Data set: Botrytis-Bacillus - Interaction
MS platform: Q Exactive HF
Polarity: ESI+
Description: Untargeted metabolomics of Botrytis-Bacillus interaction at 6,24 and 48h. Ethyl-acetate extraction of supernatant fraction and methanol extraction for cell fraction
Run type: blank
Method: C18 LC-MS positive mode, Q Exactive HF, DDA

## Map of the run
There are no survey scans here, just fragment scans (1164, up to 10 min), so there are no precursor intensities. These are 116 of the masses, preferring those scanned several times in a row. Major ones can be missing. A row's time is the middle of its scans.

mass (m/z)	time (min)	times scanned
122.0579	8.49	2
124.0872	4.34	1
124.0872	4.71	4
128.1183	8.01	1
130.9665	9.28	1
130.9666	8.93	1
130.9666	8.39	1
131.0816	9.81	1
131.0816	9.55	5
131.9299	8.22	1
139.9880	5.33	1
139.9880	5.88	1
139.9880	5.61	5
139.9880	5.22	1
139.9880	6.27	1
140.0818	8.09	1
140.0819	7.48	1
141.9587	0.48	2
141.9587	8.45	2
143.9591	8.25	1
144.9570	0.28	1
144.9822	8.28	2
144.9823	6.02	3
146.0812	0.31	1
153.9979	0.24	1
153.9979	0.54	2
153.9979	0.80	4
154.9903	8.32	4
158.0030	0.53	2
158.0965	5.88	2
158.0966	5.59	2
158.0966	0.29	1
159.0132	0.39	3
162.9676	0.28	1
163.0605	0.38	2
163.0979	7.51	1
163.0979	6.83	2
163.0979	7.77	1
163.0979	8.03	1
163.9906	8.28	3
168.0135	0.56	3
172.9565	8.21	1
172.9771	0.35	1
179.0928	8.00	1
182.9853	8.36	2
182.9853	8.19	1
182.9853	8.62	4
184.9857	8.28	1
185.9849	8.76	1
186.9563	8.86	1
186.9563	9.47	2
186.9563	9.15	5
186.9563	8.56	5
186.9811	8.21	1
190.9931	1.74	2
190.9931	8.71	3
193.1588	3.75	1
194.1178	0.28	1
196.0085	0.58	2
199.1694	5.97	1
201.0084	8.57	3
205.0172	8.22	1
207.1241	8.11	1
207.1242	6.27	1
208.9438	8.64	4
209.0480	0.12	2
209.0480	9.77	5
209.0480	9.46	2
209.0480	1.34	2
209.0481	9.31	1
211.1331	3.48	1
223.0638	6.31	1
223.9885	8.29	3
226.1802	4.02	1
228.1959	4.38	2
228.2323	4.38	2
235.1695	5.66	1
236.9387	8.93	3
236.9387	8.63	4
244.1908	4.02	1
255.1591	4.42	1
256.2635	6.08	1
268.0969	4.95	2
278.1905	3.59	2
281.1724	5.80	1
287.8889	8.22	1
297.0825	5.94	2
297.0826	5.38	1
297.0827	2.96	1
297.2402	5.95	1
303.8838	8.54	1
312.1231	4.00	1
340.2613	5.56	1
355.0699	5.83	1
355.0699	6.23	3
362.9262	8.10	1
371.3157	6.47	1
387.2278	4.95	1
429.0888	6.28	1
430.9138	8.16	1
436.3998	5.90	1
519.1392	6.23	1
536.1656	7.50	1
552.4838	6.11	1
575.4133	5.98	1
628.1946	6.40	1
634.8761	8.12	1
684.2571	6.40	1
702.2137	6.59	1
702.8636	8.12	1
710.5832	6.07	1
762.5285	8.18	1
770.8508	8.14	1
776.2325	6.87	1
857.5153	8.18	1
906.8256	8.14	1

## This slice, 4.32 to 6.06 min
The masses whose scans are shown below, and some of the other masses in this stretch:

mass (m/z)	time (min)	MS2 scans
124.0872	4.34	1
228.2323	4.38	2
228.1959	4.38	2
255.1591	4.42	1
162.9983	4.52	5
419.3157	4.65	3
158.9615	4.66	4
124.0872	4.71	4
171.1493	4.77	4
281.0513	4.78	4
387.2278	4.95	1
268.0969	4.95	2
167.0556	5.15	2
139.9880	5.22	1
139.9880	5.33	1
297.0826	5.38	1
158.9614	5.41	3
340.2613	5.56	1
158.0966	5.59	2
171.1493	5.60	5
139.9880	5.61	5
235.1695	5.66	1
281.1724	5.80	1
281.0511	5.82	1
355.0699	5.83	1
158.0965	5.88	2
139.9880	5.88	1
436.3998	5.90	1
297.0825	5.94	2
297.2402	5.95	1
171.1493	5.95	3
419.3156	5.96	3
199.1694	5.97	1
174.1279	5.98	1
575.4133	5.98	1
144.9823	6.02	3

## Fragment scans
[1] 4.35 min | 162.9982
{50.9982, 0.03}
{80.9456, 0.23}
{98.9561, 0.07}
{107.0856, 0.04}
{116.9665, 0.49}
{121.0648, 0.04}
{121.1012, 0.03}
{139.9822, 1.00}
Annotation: Reads as inorganic or metal-containing ion.

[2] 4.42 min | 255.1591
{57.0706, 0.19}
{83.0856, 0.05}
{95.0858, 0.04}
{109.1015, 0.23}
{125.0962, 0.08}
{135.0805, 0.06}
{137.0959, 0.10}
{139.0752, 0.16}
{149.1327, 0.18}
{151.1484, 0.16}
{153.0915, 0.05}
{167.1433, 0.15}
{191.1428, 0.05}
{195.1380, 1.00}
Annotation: Likely formula C14H22O4 ([M+H]+, ion C14H23O4+).
Peak formulas, by exact mass: 195.1380 C12H19O2+ (loss of C2H4O2) | 191.1428 C13H19O+ (loss of CH2O2 + H2O) | 167.1433 C11H19O+ (loss of C3H4O3) | 153.0915 C9H13O2+ | 151.1484 C11H19+ | 149.1327 C11H17+ | 139.0752 C8H11O2+ | 137.0959 C9H13O+ | 135.0805 C9H11O+ | 125.0962 C8H13O+ | 109.1015 C8H13+ | 95.0858 C7H11+ | 83.0856 C6H11+ | 57.0706 C4H9+

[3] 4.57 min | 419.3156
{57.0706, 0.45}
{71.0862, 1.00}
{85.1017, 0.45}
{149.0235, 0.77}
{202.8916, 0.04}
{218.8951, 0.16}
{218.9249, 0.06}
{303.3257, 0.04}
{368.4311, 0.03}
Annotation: Likely formula C26H42O4 ([M+H]+, ion C26H43O4+). Class: Benzene and substituted derivatives.
Peak formulas, by exact mass: 149.0235 C8H5O3+ | 85.1017 C6H13+ | 71.0862 C5H11+ | 57.0706 C4H9+

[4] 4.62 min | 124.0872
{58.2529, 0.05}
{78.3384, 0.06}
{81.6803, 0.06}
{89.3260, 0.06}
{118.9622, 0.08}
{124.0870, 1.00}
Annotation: The ion is C6H10N3+. This scan alone may not settle the call.

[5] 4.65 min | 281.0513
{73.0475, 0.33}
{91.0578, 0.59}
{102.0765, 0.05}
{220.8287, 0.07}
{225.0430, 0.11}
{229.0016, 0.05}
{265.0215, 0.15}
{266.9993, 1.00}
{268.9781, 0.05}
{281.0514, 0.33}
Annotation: Reads as siloxane background ion.

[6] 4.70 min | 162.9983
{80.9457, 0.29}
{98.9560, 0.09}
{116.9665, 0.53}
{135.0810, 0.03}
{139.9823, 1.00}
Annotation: Reads as inorganic or metal-containing ion.

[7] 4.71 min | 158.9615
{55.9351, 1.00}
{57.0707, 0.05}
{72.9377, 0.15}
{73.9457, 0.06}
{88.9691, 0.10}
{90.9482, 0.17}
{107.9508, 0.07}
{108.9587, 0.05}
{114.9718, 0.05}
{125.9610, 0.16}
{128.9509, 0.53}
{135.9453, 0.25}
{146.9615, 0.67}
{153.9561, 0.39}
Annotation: Reads as salt cluster ion.

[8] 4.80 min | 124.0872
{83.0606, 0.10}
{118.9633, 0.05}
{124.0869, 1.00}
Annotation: The ion is C6H10N3+. This scan alone may not settle the call.
Peak formulas, by exact mass: 124.0869 precursor | 83.0606 C4H7N2+ (loss of C2H3N)

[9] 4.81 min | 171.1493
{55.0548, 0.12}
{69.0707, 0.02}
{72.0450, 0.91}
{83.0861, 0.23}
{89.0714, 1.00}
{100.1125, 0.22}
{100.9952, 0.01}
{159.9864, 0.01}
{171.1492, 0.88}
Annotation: Likely formula C9H18N2O ([M+H]+, ion C9H19N2O+).
Possible structures for C9H18N2O [M+H]+ (probability): 28% 3-Cyclohexyl-1,1-dimethylurea, CN(C)C(=O)NC1CCCCC1 | 72% not listed
Peak formulas, by exact mass: 171.1492 precursor | 100.1125 C6H14N+ (loss of C3H5NO) | 89.0714 C3H9N2O+ (loss of C6H10) | 83.0861 C6H11+ (loss of C3H8N2O) | 72.0450 C3H6NO+ (loss of C6H13N) | 55.0548 C4H7+

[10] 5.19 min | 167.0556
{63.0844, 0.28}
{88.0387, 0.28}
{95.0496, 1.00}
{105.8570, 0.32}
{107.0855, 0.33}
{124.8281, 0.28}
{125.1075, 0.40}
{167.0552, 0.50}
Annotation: Best ion formula, uncertain: C5H11O6+. Possibly formed in the source.

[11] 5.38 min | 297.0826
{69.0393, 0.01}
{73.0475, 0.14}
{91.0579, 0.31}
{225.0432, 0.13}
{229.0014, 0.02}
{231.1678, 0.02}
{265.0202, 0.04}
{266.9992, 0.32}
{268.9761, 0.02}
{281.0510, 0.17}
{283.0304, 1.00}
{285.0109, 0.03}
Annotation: Reads as iron adduct ion (FeC10H25O4S+).

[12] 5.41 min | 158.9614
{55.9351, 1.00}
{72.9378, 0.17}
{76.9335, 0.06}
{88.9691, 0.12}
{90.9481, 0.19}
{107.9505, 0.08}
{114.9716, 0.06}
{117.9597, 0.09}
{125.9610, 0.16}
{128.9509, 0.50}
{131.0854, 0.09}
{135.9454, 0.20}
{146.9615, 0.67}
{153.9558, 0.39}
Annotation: Reads as salt cluster ion.

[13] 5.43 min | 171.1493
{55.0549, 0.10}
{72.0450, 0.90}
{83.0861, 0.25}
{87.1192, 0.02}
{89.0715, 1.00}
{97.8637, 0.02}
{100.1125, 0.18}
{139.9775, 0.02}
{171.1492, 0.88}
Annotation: Likely formula C9H18N2O ([M+H]+, ion C9H19N2O+).
Possible structures for C9H18N2O [M+H]+ (probability): 28% 3-Cyclohexyl-1,1-dimethylurea, CN(C)C(=O)NC1CCCCC1 | 72% not listed
Peak formulas, by exact mass: 171.1492 precursor | 100.1125 C6H14N+ (loss of C3H5NO) | 89.0715 C3H9N2O+ (loss of C6H10) | 83.0861 C6H11+ (loss of C3H8N2O) | 72.0450 C3H6NO+ (loss of C6H13N) | 55.0549 C4H7+

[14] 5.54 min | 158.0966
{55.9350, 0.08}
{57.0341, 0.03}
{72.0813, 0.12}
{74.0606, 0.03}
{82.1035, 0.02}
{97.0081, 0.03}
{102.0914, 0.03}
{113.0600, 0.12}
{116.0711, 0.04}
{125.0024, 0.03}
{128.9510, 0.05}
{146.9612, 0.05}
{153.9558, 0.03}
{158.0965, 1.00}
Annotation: No confident match or formula.

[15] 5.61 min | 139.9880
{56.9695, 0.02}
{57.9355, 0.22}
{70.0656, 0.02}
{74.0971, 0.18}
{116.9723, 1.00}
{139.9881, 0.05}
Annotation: Reads as inorganic or metal-containing ion. This scan alone may not settle the call.

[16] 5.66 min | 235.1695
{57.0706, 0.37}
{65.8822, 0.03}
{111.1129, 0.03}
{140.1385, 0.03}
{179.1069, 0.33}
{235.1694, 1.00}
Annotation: Likely formula C15H22O2 ([M+H]+, ion C15H23O2+).
Possible structures for C15H22O2 [M+H]+ (probability): 44% 3,5-Ditert-butyl-4-hydroxybenzaldehyde, CC(C)(C)c1cc(C=O)cc(C(C)(C)C)c1O | 7% 3,5-Di-tert-butylsalicylaldehyde, CC(C)(C)c1cc(C=O)c(O)c(C(C)(C)C)c1 | 49% not listed
Peak formulas, by exact mass: 235.1694 precursor | 179.1069 C11H15O2+ (loss of C4H8) | 57.0706 C4H9+

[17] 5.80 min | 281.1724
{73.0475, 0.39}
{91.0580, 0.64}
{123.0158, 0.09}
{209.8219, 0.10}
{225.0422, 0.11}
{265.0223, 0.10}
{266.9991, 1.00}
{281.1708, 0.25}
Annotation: Reads as siloxane background ion.

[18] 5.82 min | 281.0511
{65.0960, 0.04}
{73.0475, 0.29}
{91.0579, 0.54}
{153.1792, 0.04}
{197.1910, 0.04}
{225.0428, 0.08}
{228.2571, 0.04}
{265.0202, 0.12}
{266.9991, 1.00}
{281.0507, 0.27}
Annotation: Reads as siloxane background ion.

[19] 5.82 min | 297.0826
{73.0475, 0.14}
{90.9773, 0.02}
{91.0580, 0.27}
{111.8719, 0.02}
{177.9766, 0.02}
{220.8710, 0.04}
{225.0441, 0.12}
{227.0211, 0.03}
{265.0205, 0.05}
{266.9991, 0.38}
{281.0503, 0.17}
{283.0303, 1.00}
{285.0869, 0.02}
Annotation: Reads as iron adduct ion (FeC10H25O4S+).

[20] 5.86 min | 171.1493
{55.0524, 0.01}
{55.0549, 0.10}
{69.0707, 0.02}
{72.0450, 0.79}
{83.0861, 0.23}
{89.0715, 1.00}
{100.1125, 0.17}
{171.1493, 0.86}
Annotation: Likely formula C9H18N2O ([M+H]+, ion C9H19N2O+).
Possible structures for C9H18N2O [M+H]+ (probability): 28% 3-Cyclohexyl-1,1-dimethylurea, CN(C)C(=O)NC1CCCCC1 | 72% not listed
Peak formulas, by exact mass: 171.1493 precursor | 100.1125 C6H14N+ (loss of C3H5NO) | 89.0715 C3H9N2O+ (loss of C6H10) | 83.0861 C6H11+ (loss of C3H8N2O) | 72.0450 C3H6NO+ (loss of C6H13N) | 55.0549 C4H7+

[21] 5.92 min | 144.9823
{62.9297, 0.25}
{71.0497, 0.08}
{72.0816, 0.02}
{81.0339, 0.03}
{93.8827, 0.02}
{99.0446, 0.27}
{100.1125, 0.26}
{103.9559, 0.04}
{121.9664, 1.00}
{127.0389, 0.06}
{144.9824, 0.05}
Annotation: Reads as inorganic or metal-containing ion.

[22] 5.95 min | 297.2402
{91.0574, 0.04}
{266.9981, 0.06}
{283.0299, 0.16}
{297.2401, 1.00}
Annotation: Reads as siloxane background ion. This scan alone may not settle the call.

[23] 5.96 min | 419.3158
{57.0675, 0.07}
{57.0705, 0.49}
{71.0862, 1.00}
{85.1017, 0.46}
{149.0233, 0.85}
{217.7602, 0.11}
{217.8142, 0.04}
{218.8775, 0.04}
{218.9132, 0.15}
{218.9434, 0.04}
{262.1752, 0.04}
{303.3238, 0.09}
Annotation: Likely formula C26H42O4 ([M+H]+, ion C26H43O4+). Class: Benzene and substituted derivatives.
Peak formulas, by exact mass: 149.0233 C8H5O3+ | 85.1017 C6H13+ | 71.0862 C5H11+ | 57.0705 C4H9+

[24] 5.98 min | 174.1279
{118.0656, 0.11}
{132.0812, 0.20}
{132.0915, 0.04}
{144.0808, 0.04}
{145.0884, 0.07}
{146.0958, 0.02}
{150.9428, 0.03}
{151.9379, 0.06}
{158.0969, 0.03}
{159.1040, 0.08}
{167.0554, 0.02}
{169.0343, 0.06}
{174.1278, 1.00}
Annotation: Tentatively 2,2,4-Trimethyl-1,2-dihydroquinoline, CC1=CC(C)(C)Nc2ccccc21 (C12H15N, [M+H]+). Class: Quinolines and derivatives.
Possible structures for C12H15N [M+H]+ (probability): 64% 2,2,4-Trimethyl-1,2-dihydroquinoline, CC1=CC(C)(C)Nc2ccccc21 | 36% not listed
Peak formulas, by exact mass: 174.1278 precursor | 159.1040 C11H13N+• | 158.0969 C11H12N+ (loss of CH4) | 146.0958 C10H12N+ (loss of C2H4) | 145.0884 C10H11N+• | 144.0808 C10H10N+ (loss of C2H6) | 132.0812 C9H10N+ (loss of C3H6) | 118.0656 C8H8N+ (loss of C4H8)

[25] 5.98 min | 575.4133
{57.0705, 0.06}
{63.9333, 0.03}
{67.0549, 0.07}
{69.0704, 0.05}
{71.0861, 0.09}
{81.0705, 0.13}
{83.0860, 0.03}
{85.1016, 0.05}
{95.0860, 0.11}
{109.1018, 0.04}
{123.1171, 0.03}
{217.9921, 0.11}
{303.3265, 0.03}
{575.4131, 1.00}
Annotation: Best ion formula, uncertain: C29H60NaO9+. Class: Organooxygen compounds. This ion alone may not settle the call.
Peak formulas, by exact mass: 575.4131 precursor | 123.1171 C9H15+ | 109.1018 C8H13+ | 95.0860 C7H11+ | 85.1016 C6H13+ | 83.0860 C6H11+ | 81.0705 C6H9+ | 71.0861 C5H11+ | 69.0704 C5H9+ | 67.0549 C5H7+ | 57.0705 C4H9+

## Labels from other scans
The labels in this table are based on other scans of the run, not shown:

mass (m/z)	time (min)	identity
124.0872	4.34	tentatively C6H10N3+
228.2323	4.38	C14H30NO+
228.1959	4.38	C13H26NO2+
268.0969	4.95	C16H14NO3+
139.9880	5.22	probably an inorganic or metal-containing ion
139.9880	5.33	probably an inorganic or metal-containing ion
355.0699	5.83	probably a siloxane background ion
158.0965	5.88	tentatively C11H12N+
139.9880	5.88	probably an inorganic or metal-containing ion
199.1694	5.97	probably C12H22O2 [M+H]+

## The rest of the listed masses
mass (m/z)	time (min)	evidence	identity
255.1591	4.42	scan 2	probably C14H22O4 [M+H]+
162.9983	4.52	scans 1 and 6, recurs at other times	probably an inorganic or metal-containing ion (perhaps background, or a peak's tail)
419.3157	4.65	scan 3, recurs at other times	probably C26H42O4 [M+H]+ (perhaps background, or a peak's tail)
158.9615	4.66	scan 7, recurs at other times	probably a salt cluster ion (perhaps background, or a peak's tail)
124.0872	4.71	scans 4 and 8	probably C6H10N3+
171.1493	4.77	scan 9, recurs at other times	probably C9H18N2O [M+H]+ (perhaps background, or a peak's tail)
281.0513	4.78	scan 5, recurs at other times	probably a siloxane background ion (perhaps background, or a peak's tail)
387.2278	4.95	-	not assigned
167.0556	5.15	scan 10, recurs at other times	tentatively C5H11O6+ (perhaps background, or a peak's tail)
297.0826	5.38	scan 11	probably an iron adduct ion
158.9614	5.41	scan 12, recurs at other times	probably a salt cluster ion (perhaps background, or a peak's tail)
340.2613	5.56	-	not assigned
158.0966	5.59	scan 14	not assigned
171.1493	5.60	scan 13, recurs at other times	probably C9H18N2O [M+H]+ (perhaps background, or a peak's tail)
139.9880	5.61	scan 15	probably an inorganic or metal-containing ion
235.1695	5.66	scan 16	probably C15H22O2 [M+H]+
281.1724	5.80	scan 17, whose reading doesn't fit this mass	not assigned
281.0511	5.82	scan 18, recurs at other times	probably a siloxane background ion (perhaps background, or a peak's tail)
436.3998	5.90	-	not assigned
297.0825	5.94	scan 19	probably an iron adduct ion
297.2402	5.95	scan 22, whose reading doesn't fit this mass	not assigned
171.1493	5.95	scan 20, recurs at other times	probably C9H18N2O [M+H]+ (perhaps background, or a peak's tail)
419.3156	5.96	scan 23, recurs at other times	probably C26H42O4 [M+H]+ (perhaps background, or a peak's tail)
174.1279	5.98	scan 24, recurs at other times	tentatively 2,2,4-Trimethyl-1,2-dihydroquinoline, C12H15N [M+H]+, usually a lab contaminant (perhaps background, or a peak's tail)
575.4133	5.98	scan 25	tentatively C29H60NaO9+
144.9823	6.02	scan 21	probably an inorganic or metal-containing ion